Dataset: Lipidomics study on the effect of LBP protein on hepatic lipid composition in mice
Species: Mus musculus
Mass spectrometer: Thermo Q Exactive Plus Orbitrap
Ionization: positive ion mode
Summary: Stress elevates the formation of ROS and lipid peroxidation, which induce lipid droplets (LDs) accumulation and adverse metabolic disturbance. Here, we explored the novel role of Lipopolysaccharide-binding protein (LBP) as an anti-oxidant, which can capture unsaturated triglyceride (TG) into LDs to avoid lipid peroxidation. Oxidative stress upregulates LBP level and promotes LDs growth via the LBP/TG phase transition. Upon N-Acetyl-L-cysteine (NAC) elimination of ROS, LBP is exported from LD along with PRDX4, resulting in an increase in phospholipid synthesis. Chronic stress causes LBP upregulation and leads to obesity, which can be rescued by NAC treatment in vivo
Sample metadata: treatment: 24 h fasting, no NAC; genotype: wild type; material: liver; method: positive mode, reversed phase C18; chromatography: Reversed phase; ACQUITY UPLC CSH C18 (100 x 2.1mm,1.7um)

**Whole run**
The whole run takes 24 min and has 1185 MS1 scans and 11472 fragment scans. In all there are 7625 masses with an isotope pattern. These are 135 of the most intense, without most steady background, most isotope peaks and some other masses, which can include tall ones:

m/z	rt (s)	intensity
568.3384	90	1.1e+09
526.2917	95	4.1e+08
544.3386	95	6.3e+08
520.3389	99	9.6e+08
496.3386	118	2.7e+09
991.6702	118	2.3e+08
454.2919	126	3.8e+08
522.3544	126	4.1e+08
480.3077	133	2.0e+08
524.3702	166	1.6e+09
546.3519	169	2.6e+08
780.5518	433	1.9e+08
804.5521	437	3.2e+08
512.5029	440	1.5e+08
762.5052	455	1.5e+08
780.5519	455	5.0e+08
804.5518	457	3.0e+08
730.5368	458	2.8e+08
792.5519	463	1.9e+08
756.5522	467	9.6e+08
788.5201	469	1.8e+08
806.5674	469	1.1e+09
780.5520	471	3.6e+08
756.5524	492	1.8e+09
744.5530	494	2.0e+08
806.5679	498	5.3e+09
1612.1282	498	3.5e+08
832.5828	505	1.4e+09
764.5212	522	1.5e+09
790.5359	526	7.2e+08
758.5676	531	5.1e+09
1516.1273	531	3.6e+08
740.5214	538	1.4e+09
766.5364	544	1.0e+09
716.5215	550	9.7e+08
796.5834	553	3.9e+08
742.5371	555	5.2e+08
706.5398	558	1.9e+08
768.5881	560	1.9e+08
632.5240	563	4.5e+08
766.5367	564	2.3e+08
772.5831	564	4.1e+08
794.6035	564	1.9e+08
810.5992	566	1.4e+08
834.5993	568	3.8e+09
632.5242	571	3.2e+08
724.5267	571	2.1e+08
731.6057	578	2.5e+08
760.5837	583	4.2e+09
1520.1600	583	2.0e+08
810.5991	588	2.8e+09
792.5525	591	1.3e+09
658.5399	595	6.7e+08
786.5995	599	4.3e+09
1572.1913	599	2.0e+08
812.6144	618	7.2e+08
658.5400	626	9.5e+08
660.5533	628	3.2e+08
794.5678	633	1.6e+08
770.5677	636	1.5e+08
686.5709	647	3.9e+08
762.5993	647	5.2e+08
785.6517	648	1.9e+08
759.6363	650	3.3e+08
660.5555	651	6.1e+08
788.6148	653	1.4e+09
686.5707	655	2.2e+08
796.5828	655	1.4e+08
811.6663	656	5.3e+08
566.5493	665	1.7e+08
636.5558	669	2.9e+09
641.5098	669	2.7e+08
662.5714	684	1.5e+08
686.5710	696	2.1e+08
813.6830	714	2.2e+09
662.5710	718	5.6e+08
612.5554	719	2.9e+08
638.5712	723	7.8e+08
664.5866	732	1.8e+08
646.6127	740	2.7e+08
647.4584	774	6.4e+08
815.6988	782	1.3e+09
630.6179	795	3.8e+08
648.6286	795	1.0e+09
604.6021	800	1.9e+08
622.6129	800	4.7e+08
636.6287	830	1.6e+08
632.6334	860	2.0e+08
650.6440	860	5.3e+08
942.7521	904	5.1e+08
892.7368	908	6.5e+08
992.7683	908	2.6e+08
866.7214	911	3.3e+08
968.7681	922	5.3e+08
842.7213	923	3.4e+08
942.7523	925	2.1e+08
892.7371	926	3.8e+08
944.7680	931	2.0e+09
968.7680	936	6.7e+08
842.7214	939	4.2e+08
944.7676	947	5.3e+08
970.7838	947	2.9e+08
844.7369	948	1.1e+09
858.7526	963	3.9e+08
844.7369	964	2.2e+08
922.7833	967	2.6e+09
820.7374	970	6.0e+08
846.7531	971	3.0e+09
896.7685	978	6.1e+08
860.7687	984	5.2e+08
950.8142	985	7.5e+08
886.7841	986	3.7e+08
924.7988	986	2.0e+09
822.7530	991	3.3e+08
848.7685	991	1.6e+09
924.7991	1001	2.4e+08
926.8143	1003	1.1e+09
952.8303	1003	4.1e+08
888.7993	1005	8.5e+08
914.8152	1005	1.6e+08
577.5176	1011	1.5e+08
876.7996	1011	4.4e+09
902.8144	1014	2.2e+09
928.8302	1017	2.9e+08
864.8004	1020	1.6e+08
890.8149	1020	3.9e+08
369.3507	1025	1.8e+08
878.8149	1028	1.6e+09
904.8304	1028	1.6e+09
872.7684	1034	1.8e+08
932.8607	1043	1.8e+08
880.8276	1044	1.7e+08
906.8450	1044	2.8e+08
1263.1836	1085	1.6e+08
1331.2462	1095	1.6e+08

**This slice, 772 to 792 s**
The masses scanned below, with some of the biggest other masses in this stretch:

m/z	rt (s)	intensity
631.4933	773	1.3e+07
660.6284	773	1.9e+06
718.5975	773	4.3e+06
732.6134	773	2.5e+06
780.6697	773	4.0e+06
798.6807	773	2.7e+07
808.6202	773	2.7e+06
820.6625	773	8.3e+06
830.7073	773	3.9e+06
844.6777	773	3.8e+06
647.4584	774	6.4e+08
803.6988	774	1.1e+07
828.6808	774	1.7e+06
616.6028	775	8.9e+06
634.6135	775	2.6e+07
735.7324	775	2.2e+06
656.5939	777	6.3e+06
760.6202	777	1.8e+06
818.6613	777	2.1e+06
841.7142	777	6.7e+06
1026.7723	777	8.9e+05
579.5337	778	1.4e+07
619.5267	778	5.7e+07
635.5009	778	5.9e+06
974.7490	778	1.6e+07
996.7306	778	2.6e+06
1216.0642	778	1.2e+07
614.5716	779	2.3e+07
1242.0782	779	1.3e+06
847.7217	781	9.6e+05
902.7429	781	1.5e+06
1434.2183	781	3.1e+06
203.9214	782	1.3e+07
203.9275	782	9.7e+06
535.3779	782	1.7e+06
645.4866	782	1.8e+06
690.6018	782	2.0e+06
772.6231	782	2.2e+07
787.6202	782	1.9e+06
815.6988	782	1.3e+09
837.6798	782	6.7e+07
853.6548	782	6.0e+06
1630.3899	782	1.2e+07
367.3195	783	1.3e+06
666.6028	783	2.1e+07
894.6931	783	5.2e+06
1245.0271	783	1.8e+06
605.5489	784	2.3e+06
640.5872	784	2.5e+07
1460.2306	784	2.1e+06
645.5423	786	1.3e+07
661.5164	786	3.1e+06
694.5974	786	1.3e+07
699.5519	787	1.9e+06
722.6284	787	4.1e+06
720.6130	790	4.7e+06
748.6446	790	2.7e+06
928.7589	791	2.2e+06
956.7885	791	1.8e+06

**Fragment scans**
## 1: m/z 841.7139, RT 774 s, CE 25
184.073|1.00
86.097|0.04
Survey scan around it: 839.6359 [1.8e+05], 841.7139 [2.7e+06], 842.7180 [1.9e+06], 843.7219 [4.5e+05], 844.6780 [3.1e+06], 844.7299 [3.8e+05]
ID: Lipid SM 44:2;O2 (C49H97N2O6P, [M+H]+); chains and positions are not fixed. (p = 0.97)

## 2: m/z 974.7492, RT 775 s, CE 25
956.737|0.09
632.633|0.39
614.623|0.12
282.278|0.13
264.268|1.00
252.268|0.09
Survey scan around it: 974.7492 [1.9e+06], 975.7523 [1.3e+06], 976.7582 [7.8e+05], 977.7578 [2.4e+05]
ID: Lipid Hex2Cer 18:1;O2/24:0 (C54H103NO13, [M+H]+), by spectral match. Double-bond positions are not determined. Belongs to dihexosylceramide.

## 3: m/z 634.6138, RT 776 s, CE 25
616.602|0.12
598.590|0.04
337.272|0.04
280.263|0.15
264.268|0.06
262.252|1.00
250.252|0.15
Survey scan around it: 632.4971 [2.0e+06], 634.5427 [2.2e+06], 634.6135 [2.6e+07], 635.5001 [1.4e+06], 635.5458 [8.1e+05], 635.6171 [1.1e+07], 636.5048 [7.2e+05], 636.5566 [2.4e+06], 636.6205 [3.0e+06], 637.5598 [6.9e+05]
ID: Tentatively the lipid Cer 41:2;O2 (C41H79NO3, [M+H]+). (p = 0.67)

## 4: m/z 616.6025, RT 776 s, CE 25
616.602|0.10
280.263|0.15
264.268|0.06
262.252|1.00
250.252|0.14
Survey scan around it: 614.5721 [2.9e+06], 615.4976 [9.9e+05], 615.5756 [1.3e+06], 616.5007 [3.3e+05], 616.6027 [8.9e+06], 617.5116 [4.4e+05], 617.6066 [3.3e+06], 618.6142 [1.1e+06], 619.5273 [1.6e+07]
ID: Appears at about the same time as scan 3, and together they fit one molecule, C41H79NO3, as [M+H]+ there and [M+H-H2O]+ here. The ion is then C41H78NO2+.

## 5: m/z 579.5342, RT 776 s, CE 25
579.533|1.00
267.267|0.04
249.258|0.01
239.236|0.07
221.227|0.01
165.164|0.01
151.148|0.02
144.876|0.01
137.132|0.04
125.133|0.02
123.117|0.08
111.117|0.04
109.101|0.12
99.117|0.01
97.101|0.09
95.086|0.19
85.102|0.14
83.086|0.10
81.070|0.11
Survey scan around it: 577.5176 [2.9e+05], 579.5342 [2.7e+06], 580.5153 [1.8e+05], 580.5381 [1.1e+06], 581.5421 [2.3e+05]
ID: Composition C37H71O4+; not identified further. (p = 0.99) Class: Glycerolipids.

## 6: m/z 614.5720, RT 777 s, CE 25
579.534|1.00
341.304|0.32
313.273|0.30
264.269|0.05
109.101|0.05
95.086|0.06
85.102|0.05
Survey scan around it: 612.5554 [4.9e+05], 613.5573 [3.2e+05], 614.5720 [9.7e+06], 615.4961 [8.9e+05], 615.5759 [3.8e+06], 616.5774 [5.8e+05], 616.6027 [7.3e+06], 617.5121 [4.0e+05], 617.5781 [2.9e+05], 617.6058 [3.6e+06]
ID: DG 16:0_18:0, C37H72O5, [M+NH4]+; diacylglycerol by its class-specific fragments.

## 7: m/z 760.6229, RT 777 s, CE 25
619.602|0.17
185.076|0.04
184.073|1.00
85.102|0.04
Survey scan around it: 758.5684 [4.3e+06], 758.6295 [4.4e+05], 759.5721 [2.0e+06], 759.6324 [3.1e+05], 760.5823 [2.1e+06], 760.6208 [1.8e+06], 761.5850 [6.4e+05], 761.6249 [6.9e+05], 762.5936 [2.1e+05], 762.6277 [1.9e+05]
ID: Composition C43H87NO7P+; not identified further. (p = 1.00) Class: Glycerophospholipids.

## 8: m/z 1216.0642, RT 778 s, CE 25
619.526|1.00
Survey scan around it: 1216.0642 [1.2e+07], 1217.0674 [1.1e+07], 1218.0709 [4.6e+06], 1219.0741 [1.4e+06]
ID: Elutes with scan 6, and the two masses fit one molecule, C37H72O5, as [M+NH4]+ there and [2M+Na]+ here. So this ion is probably C74H144NaO10+.

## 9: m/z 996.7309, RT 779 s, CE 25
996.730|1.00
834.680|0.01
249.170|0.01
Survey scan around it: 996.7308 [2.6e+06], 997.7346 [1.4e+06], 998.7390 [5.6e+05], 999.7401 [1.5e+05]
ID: Elutes with scan 2, and together they fit one molecule, C54H103NO13, as [M+H]+ there and [M+Na]+ here. Mass differences fit C6H10O5 to 834.680. Tentatively the lipid Hex2Cer 42:1;O2 (C54H103NO13, [M+Na]+). This ion alone may not settle the call. (p = 0.52)

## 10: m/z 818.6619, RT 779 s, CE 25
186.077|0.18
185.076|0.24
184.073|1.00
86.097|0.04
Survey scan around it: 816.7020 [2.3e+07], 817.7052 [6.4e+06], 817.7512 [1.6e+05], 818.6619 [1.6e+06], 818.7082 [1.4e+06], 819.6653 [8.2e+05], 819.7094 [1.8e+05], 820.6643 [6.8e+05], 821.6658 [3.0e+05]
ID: Fragments are those of a phosphatidylcholine. Mass fits PC 38:0, C46H92NO8P, as [M+H]+.

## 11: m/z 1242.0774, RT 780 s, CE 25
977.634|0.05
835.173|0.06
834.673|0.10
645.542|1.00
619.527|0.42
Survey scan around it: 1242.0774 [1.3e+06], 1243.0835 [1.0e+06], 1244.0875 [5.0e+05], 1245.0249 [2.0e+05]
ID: Tentative composition C78H145O10+. This ion alone may not settle the call. Some main peaks are unassigned, so the spectrum may be mixed.

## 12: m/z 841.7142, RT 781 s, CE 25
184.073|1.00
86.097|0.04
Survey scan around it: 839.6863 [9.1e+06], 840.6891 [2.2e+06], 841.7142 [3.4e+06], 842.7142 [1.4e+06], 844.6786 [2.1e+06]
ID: Level 3: SM 44:2;O2 | C49H97N2O6P | [M+H]+.

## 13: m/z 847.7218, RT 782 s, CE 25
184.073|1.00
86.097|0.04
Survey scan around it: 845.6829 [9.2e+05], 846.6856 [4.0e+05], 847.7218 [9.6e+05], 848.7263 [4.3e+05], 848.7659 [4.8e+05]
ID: Tentative composition C48H100N2O7P+. (p = 0.82)

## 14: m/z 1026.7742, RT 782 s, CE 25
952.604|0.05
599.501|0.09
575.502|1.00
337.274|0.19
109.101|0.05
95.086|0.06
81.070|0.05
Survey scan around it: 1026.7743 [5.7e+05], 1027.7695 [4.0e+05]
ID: Small ions: 109.101 C8H13+, 95.086 C7H11+, 81.070 C6H9+.

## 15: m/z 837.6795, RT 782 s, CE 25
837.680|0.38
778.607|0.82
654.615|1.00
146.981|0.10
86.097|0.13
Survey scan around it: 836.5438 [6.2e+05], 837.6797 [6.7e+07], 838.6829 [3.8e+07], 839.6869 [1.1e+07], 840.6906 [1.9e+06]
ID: Mass differences fit C3H9N to 778.607. Probably SM 42:1;O2, C47H95N2O6P, as [M+Na]+. (p = 0.84)

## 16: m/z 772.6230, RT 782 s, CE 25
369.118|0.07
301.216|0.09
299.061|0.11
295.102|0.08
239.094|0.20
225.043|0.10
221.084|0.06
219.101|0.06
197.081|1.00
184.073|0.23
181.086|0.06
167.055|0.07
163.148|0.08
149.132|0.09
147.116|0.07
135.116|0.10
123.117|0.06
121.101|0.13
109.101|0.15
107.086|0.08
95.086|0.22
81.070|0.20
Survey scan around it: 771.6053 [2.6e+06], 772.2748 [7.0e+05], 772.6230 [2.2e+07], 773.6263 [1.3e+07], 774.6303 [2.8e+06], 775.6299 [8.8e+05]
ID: Tentative composition C51H82NO4+. (p = 0.69).
Candidates for C51H78O4 [M+NH4]+, with the chance of each:
- C=CCC(C)=CCCC(C)=CCCC(C)=CCCC(C)=CCCC(C)=CCCC(C)=CCCC(C)=CCCC(C)=CCc1c(C)c(O)c(OC)c(OC)c1O (in silico) 0.17
- not listed 0.83

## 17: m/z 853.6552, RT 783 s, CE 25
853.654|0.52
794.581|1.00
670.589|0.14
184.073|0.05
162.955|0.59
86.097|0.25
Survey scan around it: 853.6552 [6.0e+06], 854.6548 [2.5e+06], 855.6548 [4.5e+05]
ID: Elutes with scan 15, and together they fit one molecule, C47H95N2O6P, as [M+Na]+ there and [M+K]+ here. Tentatively the lipid SM 42:1;O2 (C47H95N2O6P, [M+K]+). This ion alone may not settle the call. (p = 0.63)

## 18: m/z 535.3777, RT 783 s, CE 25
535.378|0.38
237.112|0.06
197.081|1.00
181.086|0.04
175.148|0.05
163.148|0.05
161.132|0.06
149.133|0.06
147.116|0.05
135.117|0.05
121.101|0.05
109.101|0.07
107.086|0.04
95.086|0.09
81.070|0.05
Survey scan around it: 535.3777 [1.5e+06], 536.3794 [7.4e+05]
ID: Tentative composition C35H51O4+. (p = 0.69)

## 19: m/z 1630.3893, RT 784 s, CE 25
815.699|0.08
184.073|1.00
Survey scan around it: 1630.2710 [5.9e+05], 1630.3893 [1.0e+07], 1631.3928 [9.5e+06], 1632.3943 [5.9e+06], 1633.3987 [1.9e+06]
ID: Probably SM 42:1;O2, C47H95N2O6P, as [2M+H]+. This ion alone may not settle the call. (p = 0.81)

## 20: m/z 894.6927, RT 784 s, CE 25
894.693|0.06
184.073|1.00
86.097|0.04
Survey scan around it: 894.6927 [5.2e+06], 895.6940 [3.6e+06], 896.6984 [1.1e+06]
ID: Likely formula C52H96NO8P ([M+H]+, ion C52H97NO8P+). (p = 0.98) Class: Glycerophospholipids.

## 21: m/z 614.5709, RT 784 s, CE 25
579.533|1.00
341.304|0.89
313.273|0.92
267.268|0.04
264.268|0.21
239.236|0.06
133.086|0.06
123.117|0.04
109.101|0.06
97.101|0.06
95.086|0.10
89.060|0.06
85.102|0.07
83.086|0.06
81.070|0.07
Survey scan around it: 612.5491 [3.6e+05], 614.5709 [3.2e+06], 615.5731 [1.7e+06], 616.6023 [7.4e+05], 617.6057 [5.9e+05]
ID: Composition C37H76NO5+; not identified further. (p = 1.00) Class: Glycerolipids.

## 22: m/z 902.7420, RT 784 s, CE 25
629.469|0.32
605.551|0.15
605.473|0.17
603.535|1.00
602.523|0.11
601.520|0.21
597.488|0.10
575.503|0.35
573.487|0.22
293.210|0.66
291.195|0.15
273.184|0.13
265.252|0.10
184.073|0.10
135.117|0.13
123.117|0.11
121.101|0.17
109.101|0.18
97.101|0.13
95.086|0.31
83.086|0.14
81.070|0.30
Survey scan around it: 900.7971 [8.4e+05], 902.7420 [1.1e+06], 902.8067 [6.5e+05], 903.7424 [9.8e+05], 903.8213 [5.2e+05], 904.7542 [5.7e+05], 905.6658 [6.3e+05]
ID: Composition C55H100NO8+; not identified further. (p = 0.92) Class: Glycerolipids.

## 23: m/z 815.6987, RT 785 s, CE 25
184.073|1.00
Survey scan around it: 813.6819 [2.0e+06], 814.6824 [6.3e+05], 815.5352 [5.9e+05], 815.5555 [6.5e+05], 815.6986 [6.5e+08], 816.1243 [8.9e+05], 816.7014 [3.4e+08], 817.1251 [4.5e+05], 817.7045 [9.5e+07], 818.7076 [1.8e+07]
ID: Elutes with scan 15, and together they fit one molecule, C47H95N2O6P, as [M+Na]+ there and [M+H]+ here. Lipid SM 42:1;O2 (C47H95N2O6P, [M+H]+); chains and positions are not fixed. (p = 0.92)

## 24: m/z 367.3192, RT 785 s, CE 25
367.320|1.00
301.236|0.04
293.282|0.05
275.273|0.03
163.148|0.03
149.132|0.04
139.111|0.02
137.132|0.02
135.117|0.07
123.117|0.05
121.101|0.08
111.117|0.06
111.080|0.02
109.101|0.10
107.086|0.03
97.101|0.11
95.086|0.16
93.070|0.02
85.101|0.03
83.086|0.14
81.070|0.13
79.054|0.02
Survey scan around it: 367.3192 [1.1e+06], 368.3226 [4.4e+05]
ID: Composition C23H43O3+; not identified further. (p = 1.00) Class: Glycerolipids.

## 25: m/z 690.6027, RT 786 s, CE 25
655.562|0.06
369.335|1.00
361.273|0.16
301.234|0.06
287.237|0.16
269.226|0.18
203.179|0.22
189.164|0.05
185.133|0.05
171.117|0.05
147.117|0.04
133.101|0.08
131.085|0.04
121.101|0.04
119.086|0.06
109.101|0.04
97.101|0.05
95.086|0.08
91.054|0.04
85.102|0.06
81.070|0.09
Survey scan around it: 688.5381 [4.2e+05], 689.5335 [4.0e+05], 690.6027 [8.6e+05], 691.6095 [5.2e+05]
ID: Composition C43H80NO5+; not identified further.

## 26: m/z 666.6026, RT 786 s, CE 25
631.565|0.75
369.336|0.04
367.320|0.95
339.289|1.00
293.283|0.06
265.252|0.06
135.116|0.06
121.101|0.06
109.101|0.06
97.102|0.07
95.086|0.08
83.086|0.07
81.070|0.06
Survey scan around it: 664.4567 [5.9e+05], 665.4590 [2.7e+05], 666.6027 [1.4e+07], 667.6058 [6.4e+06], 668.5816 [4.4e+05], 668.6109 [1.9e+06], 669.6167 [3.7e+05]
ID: Fragments are those of a diacylglycerol. Mass fits DG 18:1_20:1, C41H76O5, as [M+NH4]+.

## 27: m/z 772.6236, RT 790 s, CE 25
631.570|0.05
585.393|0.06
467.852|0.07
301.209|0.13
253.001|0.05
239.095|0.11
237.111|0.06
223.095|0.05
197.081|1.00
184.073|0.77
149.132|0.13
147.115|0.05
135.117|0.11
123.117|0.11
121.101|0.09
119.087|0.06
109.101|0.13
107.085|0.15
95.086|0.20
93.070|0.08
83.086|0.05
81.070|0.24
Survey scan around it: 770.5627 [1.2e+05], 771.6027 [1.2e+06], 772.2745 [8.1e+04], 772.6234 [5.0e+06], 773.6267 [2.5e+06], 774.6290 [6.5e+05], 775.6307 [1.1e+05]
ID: Lipid: PC O-36:2 (C44H86NO7P, [M+H]+). Sum composition; the individual chains are not resolved.

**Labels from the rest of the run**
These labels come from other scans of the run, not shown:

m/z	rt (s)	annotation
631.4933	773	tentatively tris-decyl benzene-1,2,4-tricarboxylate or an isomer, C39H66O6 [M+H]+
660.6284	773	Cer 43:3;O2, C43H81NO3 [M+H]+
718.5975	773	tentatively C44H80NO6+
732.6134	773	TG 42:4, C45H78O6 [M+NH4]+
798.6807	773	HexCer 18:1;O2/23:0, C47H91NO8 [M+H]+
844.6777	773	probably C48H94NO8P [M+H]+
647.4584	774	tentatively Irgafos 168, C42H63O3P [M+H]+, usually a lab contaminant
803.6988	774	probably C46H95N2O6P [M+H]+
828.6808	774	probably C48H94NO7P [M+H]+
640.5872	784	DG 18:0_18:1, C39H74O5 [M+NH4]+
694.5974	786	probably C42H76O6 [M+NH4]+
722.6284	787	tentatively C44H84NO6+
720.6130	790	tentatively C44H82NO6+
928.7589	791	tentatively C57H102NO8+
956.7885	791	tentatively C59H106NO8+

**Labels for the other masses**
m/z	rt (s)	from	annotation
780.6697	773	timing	probably [M+H-H2O]+ of the molecule that gives 798.6807 (HexCer 18:1;O2/23:0)
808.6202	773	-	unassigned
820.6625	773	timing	probably [M+Na]+ of the molecule that gives 798.6807 (HexCer 18:1;O2/23:0)
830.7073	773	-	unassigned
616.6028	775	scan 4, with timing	probably [M+H-H2O]+ of the molecule that gives 634.6135 (tentatively Cer 41:2;O2)
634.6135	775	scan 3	tentatively Cer 41:2;O2, C41H79NO3 [M+H]+
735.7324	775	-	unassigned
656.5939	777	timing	probably [M+Na]+ of the molecule that gives 634.6135 (tentatively Cer 41:2;O2)
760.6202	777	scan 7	C43H87NO7P+
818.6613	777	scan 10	PC 38:0, C46H92NO8P [M+H]+
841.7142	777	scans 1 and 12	SM 44:2;O2, C49H97N2O6P [M+H]+
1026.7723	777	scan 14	unassigned
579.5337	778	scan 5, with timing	probably [M+H-H2O]+ of the molecule that gives 614.5716 (DG 16:0_18:0)
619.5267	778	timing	probably [M+Na]+ of the molecule that gives 614.5716 (DG 16:0_18:0)
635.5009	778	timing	probably [M+K]+ of the molecule that gives 614.5716 (DG 16:0_18:0)
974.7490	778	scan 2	putatively Hex2Cer 18:1;O2/24:0, C54H103NO13 [M+H]+
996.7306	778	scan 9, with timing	probably [M+Na]+ of the molecule that gives 974.7490 (putatively Hex2Cer 18:1;O2/24:0)
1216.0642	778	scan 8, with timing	probably [2M+Na]+ of the molecule that gives 614.5716 (DG 16:0_18:0)
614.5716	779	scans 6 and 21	DG 16:0_18:0, C37H72O5 [M+NH4]+
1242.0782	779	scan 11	tentatively C78H145O10+ (the spectrum may be mixed)
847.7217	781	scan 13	tentatively C48H100N2O7P+
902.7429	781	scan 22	C55H100NO8+
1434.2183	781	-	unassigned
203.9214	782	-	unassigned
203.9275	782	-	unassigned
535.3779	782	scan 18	tentatively C35H51O4+
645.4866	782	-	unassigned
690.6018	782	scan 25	probably C43H80NO5+
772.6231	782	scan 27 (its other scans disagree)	PC O-36:2, C44H86NO7P [M+H]+
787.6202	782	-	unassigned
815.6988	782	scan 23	SM 42:1;O2, C47H95N2O6P [M+H]+
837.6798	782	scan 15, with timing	probably [M+Na]+ of the molecule that gives 815.6988 (SM 42:1;O2)
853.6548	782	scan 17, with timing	probably [M+K]+ of the molecule that gives 815.6988 (SM 42:1;O2)
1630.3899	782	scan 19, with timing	probably [2M+H]+ of the molecule that gives 815.6988 (SM 42:1;O2)
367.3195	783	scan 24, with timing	C23H43O3+, probably an in-source fragment of the molecule that gives 666.6028 (DG 18:1_20:1)
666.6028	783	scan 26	DG 18:1_20:1, C41H76O5 [M+NH4]+
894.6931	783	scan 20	probably C52H96NO8P [M+H]+
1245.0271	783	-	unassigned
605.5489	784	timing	probably [M+H-H2O]+ of the molecule that gives 640.5872 (DG 18:0_18:1)
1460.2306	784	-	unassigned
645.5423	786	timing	probably [M+Na]+ of the molecule that gives 640.5872 (DG 18:0_18:1)
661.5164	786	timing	probably [M+K]+ of the molecule that gives 640.5872 (DG 18:0_18:1)
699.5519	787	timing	probably [M+Na]+ of the molecule that gives 694.5974 (C42H76O6)
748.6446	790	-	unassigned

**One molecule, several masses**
- At 773 s, 3 masses probably come from one molecule, HexCer 18:1;O2/23:0 (C47H91NO8): 798.6807 [M+H]+, 820.6625 [M+Na]+ and 780.6697 [M+H-H2O]+.
- At 775 s, 3 masses probably come from one molecule, tentatively Cer 41:2;O2 (C41H79NO3): 634.6135 [M+H]+, 656.5939 [M+Na]+ and 616.6028 [M+H-H2O]+.
- At 778 s, 2 masses probably come from one molecule, putatively Hex2Cer 18:1;O2/24:0 (C54H103NO13): 974.7490 [M+H]+ and 996.7306 [M+Na]+.
- At 779 s, 5 masses probably come from one molecule, DG 16:0_18:0 (C37H72O5): 614.5716 [M+NH4]+, 619.5267 [M+Na]+, 635.5009 [M+K]+, 579.5337 [M+H-H2O]+ and 1216.0642 [2M+Na]+.
- At 782 s, 4 masses probably come from one molecule, SM 42:1;O2 (C47H95N2O6P): 815.6988 [M+H]+, 837.6798 [M+Na]+, 853.6548 [M+K]+ and 1630.3899 [2M+H]+.
- At 783 s, 2 masses probably come from one molecule, DG 18:1_20:1 (C41H76O5): 666.6028 [M+NH4]+ and 367.3195 fragment.
- At 784 s, 4 masses probably come from one molecule, DG 18:0_18:1 (C39H74O5): 640.5872 [M+NH4]+, 645.5423 [M+Na]+, 661.5164 [M+K]+ and 605.5489 [M+H-H2O]+.
- At 786 s, 2 masses probably come from one molecule, C42H76O6: 694.5974 [M+NH4]+ and 699.5519 [M+Na]+.